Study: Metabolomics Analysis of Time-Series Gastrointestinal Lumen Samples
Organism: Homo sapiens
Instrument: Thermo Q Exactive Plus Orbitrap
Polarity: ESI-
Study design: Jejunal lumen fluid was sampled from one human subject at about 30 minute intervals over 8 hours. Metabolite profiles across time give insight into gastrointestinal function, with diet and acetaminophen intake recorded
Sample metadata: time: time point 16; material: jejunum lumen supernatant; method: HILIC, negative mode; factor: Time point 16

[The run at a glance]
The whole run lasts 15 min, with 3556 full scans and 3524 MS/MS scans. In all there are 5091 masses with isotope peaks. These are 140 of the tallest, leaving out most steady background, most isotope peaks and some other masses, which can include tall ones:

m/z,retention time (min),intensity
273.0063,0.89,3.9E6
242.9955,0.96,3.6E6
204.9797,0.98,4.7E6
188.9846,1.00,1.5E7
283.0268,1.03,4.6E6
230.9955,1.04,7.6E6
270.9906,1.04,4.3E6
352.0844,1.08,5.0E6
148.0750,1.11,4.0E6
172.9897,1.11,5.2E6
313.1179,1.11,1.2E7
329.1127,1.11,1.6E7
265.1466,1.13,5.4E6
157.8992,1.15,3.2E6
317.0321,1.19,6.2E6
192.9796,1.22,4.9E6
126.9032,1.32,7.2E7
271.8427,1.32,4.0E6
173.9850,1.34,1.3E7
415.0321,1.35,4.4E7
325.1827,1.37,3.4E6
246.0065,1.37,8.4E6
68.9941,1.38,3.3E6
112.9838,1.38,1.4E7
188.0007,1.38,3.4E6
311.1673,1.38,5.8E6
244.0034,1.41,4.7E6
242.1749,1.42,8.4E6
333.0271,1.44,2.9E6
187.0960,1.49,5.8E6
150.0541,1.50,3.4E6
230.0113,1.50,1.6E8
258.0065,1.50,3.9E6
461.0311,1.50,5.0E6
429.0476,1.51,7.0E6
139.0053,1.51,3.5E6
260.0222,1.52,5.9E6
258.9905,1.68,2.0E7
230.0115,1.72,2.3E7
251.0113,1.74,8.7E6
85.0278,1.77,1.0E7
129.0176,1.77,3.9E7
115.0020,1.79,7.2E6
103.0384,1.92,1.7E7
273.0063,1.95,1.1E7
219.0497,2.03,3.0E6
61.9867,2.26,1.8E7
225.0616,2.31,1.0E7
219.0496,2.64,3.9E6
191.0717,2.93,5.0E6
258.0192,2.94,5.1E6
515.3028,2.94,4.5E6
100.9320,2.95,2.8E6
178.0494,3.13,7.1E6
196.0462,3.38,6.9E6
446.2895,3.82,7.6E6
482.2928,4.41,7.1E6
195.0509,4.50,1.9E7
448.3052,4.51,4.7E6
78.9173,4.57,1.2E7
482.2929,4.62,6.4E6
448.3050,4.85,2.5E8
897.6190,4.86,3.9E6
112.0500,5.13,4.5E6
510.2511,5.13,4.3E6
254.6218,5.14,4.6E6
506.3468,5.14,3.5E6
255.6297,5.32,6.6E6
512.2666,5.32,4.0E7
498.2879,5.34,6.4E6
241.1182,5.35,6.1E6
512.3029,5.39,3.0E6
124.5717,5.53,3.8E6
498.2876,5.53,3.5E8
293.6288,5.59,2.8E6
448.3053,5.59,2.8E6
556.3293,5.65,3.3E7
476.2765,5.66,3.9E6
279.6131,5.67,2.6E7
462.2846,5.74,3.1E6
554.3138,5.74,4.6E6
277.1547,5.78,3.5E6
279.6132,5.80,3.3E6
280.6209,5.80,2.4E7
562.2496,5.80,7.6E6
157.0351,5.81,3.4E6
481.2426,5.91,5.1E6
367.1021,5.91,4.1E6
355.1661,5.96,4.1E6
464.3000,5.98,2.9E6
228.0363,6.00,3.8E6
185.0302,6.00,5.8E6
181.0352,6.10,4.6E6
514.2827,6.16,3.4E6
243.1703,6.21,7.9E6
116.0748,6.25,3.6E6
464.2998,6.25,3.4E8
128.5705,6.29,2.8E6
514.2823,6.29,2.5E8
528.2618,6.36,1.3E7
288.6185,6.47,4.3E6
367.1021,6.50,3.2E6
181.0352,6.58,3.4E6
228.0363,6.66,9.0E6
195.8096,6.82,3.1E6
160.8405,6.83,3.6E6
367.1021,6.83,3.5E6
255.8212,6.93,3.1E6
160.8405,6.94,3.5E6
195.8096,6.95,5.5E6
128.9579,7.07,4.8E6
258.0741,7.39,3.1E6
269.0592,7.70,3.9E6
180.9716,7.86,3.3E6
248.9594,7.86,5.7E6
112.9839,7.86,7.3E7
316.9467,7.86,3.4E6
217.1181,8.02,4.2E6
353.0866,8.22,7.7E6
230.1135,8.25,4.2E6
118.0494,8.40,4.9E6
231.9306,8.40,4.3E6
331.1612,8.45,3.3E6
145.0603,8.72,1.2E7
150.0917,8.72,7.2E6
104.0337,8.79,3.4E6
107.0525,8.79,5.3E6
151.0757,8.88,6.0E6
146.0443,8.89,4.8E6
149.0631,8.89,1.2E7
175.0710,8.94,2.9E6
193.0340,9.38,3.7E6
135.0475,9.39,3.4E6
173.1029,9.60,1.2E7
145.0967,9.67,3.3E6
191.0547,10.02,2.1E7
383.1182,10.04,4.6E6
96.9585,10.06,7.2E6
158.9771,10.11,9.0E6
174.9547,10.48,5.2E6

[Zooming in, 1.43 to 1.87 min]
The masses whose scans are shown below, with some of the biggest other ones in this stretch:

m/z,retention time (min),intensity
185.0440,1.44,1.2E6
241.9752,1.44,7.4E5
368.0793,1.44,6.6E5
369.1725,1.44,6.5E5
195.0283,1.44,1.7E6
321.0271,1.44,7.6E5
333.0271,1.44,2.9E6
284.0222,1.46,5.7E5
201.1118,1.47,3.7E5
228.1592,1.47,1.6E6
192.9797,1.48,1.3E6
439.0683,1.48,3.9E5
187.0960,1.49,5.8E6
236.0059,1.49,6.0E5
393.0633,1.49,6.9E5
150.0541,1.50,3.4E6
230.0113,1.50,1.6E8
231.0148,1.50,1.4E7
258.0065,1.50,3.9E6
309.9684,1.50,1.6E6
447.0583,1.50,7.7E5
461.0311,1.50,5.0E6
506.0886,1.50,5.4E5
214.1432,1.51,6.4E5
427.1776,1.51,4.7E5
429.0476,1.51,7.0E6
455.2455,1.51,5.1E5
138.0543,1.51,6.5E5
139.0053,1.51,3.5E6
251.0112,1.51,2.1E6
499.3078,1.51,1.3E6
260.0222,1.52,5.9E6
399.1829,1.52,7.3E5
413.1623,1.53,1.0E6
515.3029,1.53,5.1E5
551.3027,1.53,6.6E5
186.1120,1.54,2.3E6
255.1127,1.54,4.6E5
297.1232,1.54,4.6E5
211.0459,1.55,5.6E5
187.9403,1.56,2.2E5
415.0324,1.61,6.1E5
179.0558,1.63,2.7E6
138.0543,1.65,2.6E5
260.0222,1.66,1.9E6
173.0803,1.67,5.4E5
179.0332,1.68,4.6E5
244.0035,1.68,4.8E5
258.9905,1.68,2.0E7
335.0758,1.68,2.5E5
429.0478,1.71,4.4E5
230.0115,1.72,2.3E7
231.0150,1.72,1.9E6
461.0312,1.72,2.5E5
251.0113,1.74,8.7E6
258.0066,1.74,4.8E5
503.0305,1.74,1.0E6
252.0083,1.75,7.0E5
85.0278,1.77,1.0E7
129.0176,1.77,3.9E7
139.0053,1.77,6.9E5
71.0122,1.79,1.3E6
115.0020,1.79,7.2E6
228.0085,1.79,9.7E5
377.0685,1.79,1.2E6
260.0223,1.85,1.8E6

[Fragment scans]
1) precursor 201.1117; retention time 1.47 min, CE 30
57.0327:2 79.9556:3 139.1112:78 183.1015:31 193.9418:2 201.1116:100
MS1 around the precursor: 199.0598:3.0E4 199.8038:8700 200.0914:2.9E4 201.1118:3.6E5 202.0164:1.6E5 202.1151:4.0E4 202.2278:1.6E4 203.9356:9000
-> [M-H]- of C10H18O4, probably Sebacic acid, O=C(O)CCCCCCCCC(=O)O. Estimated probability 0.81.
Annotated peaks:
  201.1116: C10H17O4- (precursor)
  183.1015: C10H15O3-
  139.1112: C9H15O-
Candidates for C10H18O4 [M-H]-, with the chance of each:
  0.81 Sebacic acid, O=C(O)CCCCCCCCC(=O)O
  0.19 none of these

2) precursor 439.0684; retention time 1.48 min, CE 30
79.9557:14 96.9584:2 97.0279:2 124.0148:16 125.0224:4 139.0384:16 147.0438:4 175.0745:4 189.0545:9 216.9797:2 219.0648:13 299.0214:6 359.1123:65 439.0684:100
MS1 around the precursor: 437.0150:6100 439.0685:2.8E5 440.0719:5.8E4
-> Ion C19H19O10S-, likely [M+HCOO]- of C18H18O8S; structure open. Another ion of the same compound would help confirm this. Estimated probability 0.88.
Annotated peaks:
  439.0684: C19H19O10S- (precursor)
  359.1123: C19H19O7-
  299.0214: C12H11O7S-
  219.0648: C12H11O4-
  189.0545: C11H9O3-
  175.0745: C11H11O2-
  147.0438: C9H7O2-
  139.0384: C7H7O3-
  125.0224: C6H5O3-
  124.0148: C6H4O3-•

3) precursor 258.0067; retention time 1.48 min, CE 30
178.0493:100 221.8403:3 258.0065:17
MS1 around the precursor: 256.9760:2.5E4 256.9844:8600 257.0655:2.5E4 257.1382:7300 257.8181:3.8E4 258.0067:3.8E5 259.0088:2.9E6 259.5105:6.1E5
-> Losses from the precursor: SO3 to 178.0493. No formula scored well. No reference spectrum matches.

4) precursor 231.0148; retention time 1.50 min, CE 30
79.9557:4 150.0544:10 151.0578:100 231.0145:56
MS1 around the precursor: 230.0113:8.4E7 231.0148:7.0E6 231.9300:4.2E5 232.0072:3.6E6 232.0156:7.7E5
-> Composition C8H8NO5S-; not identified further. What was isolated is the M+1 isotope of that ion.

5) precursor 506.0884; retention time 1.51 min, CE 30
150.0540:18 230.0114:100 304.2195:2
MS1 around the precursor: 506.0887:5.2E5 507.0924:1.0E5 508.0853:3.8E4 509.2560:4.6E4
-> Tentative formulas, best first: C26H20NO8S- 0.09. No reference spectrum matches.

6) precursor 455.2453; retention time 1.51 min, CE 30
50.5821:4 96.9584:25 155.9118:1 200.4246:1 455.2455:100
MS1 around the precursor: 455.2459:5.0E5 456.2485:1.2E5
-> Tentatively SLCA - Sulfolithocholic acid, CC(CCC(=O)O)C1CCC2C3CCC4CC(OS(=O)(=O)O)CCC4(C)C3CCC12C or a related isomer (C24H40O6S, [M-H]-). A better scan would help confirm this. Estimated probability 0.58.
Annotated peaks:
  455.2455: C24H39O6S- (precursor)
  96.9584: HO4S-
Candidates for C24H40O6S [M-H]-, with the chance of each:
  0.40 SLCA - Sulfolithocholic acid, CC(CCC(=O)O)C1CCC2C3CCC4CC(OS(=O)(=O)O)CCC4(C)C3CCC12C
  0.60 none of these

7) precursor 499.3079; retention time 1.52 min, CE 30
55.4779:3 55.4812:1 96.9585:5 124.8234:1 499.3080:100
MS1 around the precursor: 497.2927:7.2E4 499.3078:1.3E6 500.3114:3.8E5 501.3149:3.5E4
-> Composition C27H47O6S-; not identified further. A better scan would help confirm this.

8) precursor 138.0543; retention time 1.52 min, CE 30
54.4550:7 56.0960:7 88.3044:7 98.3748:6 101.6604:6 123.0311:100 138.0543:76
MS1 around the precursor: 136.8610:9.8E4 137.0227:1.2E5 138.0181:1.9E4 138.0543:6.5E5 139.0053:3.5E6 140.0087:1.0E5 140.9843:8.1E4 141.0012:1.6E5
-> Ion C7H8NO2-, likely [M-H]- of C7H9NO2; structure open. A better scan would help confirm this. Estimated probability 0.89.
Annotated peaks:
  138.0543: C7H8NO2- (precursor)
  123.0311: C6H5NO2-•
Candidates for C7H9NO2 [M-H]-, with the chance of each:
  0.12 CCC1=C(C)C(=O)NC1=O
  0.05 3,5-dimethyl-3H-pyridine-2,6-dione, CC1=CC(C)C(=O)NC1=O
  0.03 3,3-dimethylpyridine-2,6-dione, CC1(C)C=CC(=O)NC1=O
  0.03 3,3-dimethyl-4-methylidenepyrrolidine-2,5-dione, C=C1C(=O)NC(=O)C1(C)C
  0.77 none of these

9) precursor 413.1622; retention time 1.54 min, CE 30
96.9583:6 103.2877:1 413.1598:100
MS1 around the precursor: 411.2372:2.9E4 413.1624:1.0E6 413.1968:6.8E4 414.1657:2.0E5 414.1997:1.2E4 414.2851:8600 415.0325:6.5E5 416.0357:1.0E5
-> [M+HCOO]- of C19H28O5S; best candidate, uncertain: dehydroepiandrosterone sulfate, CC12CCC3C(CC=C4CC(OS(=O)(=O)O)CCC43C)C1CCC2=O. Another ion of the same compound would help confirm this. Estimated probability 0.54.
Annotated peaks:
  413.1598: C20H29O7S- (precursor)
  96.9583: HO4S-

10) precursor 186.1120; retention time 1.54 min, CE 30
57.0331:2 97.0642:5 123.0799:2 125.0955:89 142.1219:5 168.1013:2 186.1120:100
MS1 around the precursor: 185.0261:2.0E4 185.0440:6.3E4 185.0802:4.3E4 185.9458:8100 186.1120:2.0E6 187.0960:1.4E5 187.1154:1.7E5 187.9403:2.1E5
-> [M-H]- of C9H17NO3; best candidate, uncertain: 9-amino-9-oxononanoic acid, NC(=O)CCCCCCCC(=O)O. Estimated probability 0.62.
Annotated peaks:
  186.1120: C9H16NO3- (precursor)
  142.1219: C8H16NO-
  125.0955: C8H13O-
  97.0642: C6H9O-
Candidates for C9H17NO3 [M-H]-, with the chance of each:
  0.62 9-amino-9-oxononanoic acid, NC(=O)CCCCCCCC(=O)O
  0.04 8-amino-2-methyl-8-oxooctanoic acid, CC(CCCCCC(N)=O)C(=O)O
  0.34 none of these

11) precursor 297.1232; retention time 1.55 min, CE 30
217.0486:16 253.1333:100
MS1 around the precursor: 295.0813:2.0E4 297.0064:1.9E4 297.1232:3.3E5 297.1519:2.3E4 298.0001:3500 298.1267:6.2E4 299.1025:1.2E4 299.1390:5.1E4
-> Ion C17H17N2O3-, likely [M-H]- of C17H18N2O3; structure open. A better scan would help confirm this. Estimated probability 0.82.
Annotated peaks:
  253.1333: C16H17N2O-
Candidates for C17H18N2O3 [M-H]-, with the chance of each:
  0.10 2-[(3-tert-butyl-4-hydroxyphenyl)diazenyl]benzoic acid, CC(C)(C)c1cc(N=Nc2ccccc2C(=O)O)ccc1O
  0.90 none of these

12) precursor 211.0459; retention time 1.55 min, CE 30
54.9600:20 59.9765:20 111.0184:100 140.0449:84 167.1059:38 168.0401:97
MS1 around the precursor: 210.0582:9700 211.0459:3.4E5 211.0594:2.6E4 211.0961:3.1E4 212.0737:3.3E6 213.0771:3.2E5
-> Losses from the precursor: HNCO to 168.0401. Tentative formulas, best first: C7H7N4O4- 0.83. If right, neutral C7H8N4O4, [M-H]-. Under C7H7N4O4-: assigned product ions: 168.0401 C6H6N3O3-, 140.0449 C5H6N3O2-, 111.0184 C4H3N2O2-. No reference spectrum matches.

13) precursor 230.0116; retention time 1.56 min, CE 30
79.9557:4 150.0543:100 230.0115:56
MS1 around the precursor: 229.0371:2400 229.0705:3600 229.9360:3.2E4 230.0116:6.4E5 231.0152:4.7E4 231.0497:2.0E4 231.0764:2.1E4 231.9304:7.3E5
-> Tentatively Paracetamol sulfate, CC(=O)Nc1ccc(OS(=O)(=O)O)cc1 or a related isomer (C8H9NO5S, [M-H]-). Estimated probability 0.52.
Annotated peaks:
  230.0115: C8H8NO5S- (precursor)
  150.0543: C8H8NO2-
Candidates for C8H9NO5S [M-H]-, with the chance of each:
  0.35 Paracetamol sulfate, CC(=O)Nc1ccc(OS(=O)(=O)O)cc1
  0.07 Benzeneacetamide-4-O-sulphate, NC(=O)Cc1ccc(OS(=O)(=O)O)cc1
  0.05 (4-methoxycarbonylphenyl)sulfamic acid, COC(=O)c1ccc(NS(=O)(=O)O)cc1
  0.53 none of these

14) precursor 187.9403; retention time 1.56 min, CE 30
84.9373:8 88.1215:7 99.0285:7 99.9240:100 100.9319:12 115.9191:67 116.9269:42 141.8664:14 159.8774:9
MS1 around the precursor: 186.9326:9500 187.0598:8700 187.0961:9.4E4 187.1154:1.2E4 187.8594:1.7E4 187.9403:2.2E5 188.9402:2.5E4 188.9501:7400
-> Likely inorganic or metal-containing ion. Estimated probability 0.80.

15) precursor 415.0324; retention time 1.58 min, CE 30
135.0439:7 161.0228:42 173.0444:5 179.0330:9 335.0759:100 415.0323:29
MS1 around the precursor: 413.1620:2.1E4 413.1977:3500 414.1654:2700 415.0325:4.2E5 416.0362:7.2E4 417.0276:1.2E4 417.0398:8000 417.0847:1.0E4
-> Tentative composition C16H15O11S-. Estimated probability 0.58.
Annotated peaks:
  415.0323: C16H15O11S- (precursor)
  335.0759: C16H15O8-
  179.0330: C9H7O4-
  173.0444: C7H9O5-
  161.0228: C9H5O3-
  135.0439: C8H7O2-
Candidates for C16H16O11S [M-H]-, with the chance of each:
  0.27 O=C(C=Cc1ccc(O)c(O)c1)OC1CC(C(=O)O)=CC(O)C1OS(=O)(=O)O
  0.73 none of these

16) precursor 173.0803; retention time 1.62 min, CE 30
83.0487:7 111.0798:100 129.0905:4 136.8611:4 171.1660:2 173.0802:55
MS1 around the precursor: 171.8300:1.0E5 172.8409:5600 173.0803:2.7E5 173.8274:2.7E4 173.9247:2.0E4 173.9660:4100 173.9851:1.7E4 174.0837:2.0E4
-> [M-H]- of C8H14O4, probably Suberic acid, O=C(O)CCCCCCC(=O)O. Estimated probability 0.81. Likely class: Fatty Acyls.
Annotated peaks:
  173.0802: C8H13O4- (precursor)
  111.0798: C7H11O-
  83.0487: C5H7O-
Candidates for C8H14O4 [M-H]-, with the chance of each:
  0.81 Suberic acid, O=C(O)CCCCCCC(=O)O
  0.19 none of these

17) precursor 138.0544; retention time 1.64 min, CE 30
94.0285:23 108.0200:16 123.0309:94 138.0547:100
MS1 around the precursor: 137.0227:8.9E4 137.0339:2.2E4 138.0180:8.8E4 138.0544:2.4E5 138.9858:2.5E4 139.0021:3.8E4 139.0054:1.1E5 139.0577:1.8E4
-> Ion C7H8NO2-, likely [M-H]- of C7H9NO2; structure open. A better scan would help confirm this. Estimated probability 0.89.
Annotated peaks:
  138.0547: C7H8NO2- (precursor)
  123.0309: C6H5NO2-•
  108.0200: C6H4O2-•
  94.0285: C5H4NO-
Candidates for C7H9NO2 [M-H]-, with the chance of each:
  0.12 CCC1=C(C)C(=O)NC1=O
  0.05 3,5-dimethyl-3H-pyridine-2,6-dione, CC1=CC(C)C(=O)NC1=O
  0.03 3,3-dimethylpyridine-2,6-dione, CC1(C)C=CC(=O)NC1=O
  0.03 3,3-dimethyl-4-methylidenepyrrolidine-2,5-dione, C=C1C(=O)NC(=O)C1(C)C
  0.77 none of these

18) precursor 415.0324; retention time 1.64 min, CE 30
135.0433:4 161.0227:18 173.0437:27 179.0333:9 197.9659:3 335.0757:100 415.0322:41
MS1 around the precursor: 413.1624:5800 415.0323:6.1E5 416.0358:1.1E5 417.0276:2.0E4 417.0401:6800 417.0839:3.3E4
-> Tentative composition C16H15O11S-. Estimated probability 0.58.
Annotated peaks:
  415.0322: C16H15O11S- (precursor)
  335.0757: C16H15O8-
  179.0333: C9H7O4-
  173.0437: C7H9O5-
  161.0227: C9H5O3-
  135.0433: C8H7O2-
Candidates for C16H16O11S [M-H]-, with the chance of each:
  0.27 O=C(C=Cc1ccc(O)c(O)c1)OC1CC(C(=O)O)=CC(O)C1OS(=O)(=O)O
  0.73 none of these

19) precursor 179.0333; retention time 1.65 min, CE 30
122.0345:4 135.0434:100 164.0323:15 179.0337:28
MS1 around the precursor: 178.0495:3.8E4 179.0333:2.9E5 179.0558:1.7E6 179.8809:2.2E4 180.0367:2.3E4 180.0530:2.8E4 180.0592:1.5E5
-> Ion C9H7O4-, likely [M-H]- of C9H8O4; structure open. Estimated probability 0.89. The spectrum may be mixed.
Annotated peaks:
  179.0337: C9H7O4- (precursor)
  135.0434: C8H7O2-

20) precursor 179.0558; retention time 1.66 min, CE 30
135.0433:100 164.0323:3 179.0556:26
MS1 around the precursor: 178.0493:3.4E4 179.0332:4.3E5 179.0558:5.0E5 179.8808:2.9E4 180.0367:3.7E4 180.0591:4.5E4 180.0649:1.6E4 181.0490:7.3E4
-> Ion C7H7N4O2-, likely [M-H]- of C7H8N4O2; structure open. A better scan would help confirm this. Estimated probability 0.84.
Annotated peaks:
  179.0556: C7H7N4O2- (precursor)
  135.0433: C6H5N3O-•
Candidates for C7H8N4O2 [M-H]-, with the chance of each:
  0.19 Theophylline, Cn1c(=O)c2[nH]cnc2n(C)c1=O
  0.07 1,9-dimethyl-7H-purine-6,8-dione, Cn1cnc2c([nH]c(=O)n2C)c1=O
  0.05 Paraxanthine, Cn1c(O)nc2ncn(C)c2c1=O
  0.03 1,7-dimethyl-9H-purine-6,8-dione, Cn1cnc2[nH]c(=O)n(C)c2c1=O
  0.66 none of these

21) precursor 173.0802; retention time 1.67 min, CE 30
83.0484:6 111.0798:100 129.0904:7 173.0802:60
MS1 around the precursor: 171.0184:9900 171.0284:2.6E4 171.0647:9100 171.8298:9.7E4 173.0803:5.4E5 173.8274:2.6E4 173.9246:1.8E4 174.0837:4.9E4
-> [M-H]- of C8H14O4, probably Suberic acid, O=C(O)CCCCCCC(=O)O. Estimated probability 0.82.
Annotated peaks:
  173.0802: C8H13O4- (precursor)
  129.0904: C7H13O2-
  111.0798: C7H11O-
  83.0484: C5H7O-
Candidates for C8H14O4 [M-H]-, with the chance of each:
  0.82 Suberic acid, O=C(O)CCCCCCC(=O)O
  0.18 none of these

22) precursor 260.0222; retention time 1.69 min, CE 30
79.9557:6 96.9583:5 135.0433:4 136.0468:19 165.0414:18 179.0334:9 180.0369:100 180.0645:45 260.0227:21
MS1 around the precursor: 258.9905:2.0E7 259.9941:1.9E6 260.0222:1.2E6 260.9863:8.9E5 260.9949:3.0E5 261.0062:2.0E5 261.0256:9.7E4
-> Ion C9H10NO6S-, likely [M-H]- of C9H11NO6S; structure open. Much of the strong signal is not assigned to this ion. The spectrum may be mixed.

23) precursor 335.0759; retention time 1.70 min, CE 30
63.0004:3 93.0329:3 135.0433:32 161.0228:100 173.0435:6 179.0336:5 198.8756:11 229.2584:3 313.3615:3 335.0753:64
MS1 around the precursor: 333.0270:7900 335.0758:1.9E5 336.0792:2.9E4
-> Ion C16H15O8-, likely [M-H]- of C16H16O8; structure open. Estimated probability 0.86. Likely class: Cinnamic acids and derivatives.
Annotated peaks:
  335.0753: C16H15O8- (precursor)
  179.0336: C9H7O4-
  173.0435: C7H9O5-
  161.0228: C9H5O3-
  135.0433: C8H7O2-
Candidates for C16H16O8 [M-H]-, with the chance of each:
  0.10 3-Caffeoylquinic acid lactone, O=C(C=Cc1ccc(O)c(O)c1)OC1CC2(O)CC(OC2=O)C1O
  0.09 4-Caffeoyl-1,5-quinide, O=C(C=Cc1ccc(O)c(O)c1)OC1C(O)CC2(O)CC1OC2=O
  0.04 4-o-caffeoylshikimic acid, O=C(C=Cc1ccc(O)c(O)c1)OC1C(O)C=C(C(=O)O)CC1O
  0.04 Dactylifric acid, O=C(C=Cc1ccc(O)c(O)c1)OC1C=C(C(=O)O)CC(O)C1O
  0.03 O=C(C=Cc1ccc(O)c(O)c1)OC1CC2(O)CC(O)C1OC2=O
  0.70 none of these

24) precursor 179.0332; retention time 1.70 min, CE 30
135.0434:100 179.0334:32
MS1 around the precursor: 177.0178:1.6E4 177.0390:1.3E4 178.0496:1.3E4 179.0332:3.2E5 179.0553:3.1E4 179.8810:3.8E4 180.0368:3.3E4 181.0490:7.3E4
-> Ion C9H7O4-, likely [M-H]- of C9H8O4; structure open. A better scan would help confirm this. Estimated probability 0.83.
Annotated peaks:
  179.0334: C9H7O4- (precursor)
  135.0434: C8H7O2-
Candidates for C9H8O4 [M-H]-, with the chance of each:
  0.28 Caffeic acid, O=C(O)C=Cc1ccc(O)c(O)c1
  0.04 COC(=O)c1ccc(C(=O)O)cc1
  0.04 2,3-Dihydroxycinnamic acid, O=C(O)C=Cc1cccc(O)c1O
  0.64 none of these

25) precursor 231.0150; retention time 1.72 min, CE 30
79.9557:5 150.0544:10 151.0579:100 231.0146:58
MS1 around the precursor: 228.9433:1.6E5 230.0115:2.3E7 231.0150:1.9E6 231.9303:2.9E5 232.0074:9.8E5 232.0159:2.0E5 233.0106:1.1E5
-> Composition C8H8NO5S-; not identified further. What was isolated is the M+1 isotope of that ion.

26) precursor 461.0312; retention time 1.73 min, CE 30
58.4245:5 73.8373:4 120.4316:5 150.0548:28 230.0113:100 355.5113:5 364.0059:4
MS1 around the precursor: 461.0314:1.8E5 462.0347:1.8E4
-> Tentative composition C16H17N2O10S2-. Another ion of the same compound would help confirm this. Estimated probability 0.88.
Annotated peaks:
  150.0548: C8H8NO2-

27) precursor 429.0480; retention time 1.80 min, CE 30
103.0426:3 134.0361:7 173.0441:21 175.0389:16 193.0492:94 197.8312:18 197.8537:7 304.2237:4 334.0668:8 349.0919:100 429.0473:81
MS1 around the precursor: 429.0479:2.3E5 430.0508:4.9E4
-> Ion C17H17O11S-, likely [M-H]- of C17H18O11S; structure open. Estimated probability 0.96.
Annotated peaks:
  429.0473: C17H17O11S- (precursor)
  193.0492: C10H9O4-
  175.0389: C10H7O3-
  173.0441: C7H9O5-
Candidates for C17H18O11S [M-H]-, with the chance of each:
  0.13 COc1cc(C=CC(=O)OC2CC3(O)CC(OC3=O)C2O)ccc1OS(=O)(=O)O (in silico)
  0.04 COc1cc(C=CC(=O)OC2C(O)CC3(O)CC2OC3=O)ccc1OS(=O)(=O)O (in silico)
  0.03 COc1cc(C=CC(=O)OC2CC(C(=O)O)=CC(O)C2OS(=O)(=O)O)ccc1O (in silico)
  0.80 none of these

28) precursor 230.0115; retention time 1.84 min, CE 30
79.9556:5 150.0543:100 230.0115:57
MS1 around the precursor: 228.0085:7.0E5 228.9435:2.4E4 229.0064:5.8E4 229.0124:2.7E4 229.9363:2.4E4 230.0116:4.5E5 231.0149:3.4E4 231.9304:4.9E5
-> Likely Paracetamol sulfate, CC(=O)Nc1ccc(OS(=O)(=O)O)cc1 or a close isomer (C8H9NO5S, [M-H]-). Estimated probability 0.84.
Annotated peaks:
  230.0115: C8H8NO5S- (precursor)
  150.0543: C8H8NO2-
Candidates for C8H9NO5S [M-H]-, with the chance of each:
  0.48 Paracetamol sulfate, CC(=O)Nc1ccc(OS(=O)(=O)O)cc1
  0.52 none of these

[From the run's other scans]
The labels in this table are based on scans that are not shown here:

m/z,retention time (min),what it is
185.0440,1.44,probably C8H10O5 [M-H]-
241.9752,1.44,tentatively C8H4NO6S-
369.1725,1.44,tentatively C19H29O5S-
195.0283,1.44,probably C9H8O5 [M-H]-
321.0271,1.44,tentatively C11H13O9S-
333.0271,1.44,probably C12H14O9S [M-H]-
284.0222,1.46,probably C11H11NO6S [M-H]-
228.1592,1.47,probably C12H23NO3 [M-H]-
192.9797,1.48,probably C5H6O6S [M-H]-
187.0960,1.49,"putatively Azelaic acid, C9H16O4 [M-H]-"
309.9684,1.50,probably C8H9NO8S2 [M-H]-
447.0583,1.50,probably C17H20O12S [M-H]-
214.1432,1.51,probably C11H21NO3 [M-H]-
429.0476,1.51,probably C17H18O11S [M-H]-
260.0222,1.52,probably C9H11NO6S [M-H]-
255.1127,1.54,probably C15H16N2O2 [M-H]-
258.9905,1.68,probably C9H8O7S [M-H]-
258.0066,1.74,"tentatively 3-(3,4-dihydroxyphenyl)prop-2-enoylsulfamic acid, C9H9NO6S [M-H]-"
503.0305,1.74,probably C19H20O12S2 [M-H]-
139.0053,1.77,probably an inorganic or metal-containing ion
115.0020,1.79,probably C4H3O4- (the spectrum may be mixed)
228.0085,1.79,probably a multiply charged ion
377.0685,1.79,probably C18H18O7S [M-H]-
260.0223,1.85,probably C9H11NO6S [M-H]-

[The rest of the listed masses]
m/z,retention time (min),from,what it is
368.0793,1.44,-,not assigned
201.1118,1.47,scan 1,"likely Sebacic acid, C10H18O4 [M-H]-"
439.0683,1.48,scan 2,probably C18H18O8S [M+HCOO]-
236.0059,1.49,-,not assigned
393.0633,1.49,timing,probably [M-H]- of the molecule that gives 439.0683 (C18H18O8S)
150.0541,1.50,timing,probably an in-source fragment of the molecule that gives 230.0113 (tentatively Paracetamol sulfate or an isomer)
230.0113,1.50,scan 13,"tentatively Paracetamol sulfate or an isomer, C8H9NO5S [M-H]-"
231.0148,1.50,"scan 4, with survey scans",probably an isotope peak of 230.0113
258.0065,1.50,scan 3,not assigned
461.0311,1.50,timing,probably [2M-H]- of the molecule that gives 230.0113 (tentatively Paracetamol sulfate or an isomer)
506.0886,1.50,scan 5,not assigned
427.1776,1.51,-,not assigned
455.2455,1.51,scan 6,"tentatively SLCA - Sulfolithocholic acid or an isomer, C24H40O6S [M-H]-"
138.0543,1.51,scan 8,probably C7H9NO2 [M-H]-
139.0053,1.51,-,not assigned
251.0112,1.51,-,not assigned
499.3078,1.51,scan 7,probably C27H47O6S-
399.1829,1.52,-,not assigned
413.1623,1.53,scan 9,"tentatively dehydroepiandrosterone sulfate, C19H28O5S [M+HCOO]-"
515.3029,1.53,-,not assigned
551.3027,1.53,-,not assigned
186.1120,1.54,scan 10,"tentatively 9-amino-9-oxononanoic acid, C9H17NO3 [M-H]-"
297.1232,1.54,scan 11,probably C17H18N2O3 [M-H]-
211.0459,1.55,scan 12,not assigned
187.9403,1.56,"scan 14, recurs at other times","probably an inorganic or metal-containing ion (perhaps background, or a peak's tail)"
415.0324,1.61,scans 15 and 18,tentatively C16H15O11S-
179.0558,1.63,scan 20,probably C7H8N4O2 [M-H]-
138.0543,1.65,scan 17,probably C7H9NO2 [M-H]-
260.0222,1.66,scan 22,probably C9H11NO6S [M-H]- (the spectrum may be mixed)
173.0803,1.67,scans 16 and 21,"likely Suberic acid, C8H14O4 [M-H]-"
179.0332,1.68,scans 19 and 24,probably C9H8O4 [M-H]- (the spectrum may be mixed)
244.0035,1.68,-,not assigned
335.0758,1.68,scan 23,probably C16H16O8 [M-H]-
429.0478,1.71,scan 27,probably C17H18O11S [M-H]-
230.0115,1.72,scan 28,"likely Paracetamol sulfate or an isomer, C8H9NO5S [M-H]-"
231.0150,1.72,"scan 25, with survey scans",probably an isotope peak of 230.0115
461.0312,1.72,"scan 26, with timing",probably [2M-H]- of the molecule that gives 230.0115 (likely Paracetamol sulfate or an isomer)
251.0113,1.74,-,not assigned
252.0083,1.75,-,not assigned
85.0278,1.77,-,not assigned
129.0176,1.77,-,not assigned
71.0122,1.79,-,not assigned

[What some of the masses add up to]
- At 1.48 min, 2 masses probably come from one molecule, C18H18O8S: 439.0683 [M+HCOO]- and 393.0633 [M-H]-.
- At 1.50 min, 3 masses probably come from one molecule, tentatively Paracetamol sulfate or an isomer (C8H9NO5S): 230.0113 [M-H]-, 461.0311 [2M-H]- and 150.0541 fragment.
- At 1.72 min, 2 masses probably come from one molecule, likely Paracetamol sulfate or an isomer (C8H9NO5S): 230.0115 [M-H]- and 461.0312 [2M-H]-.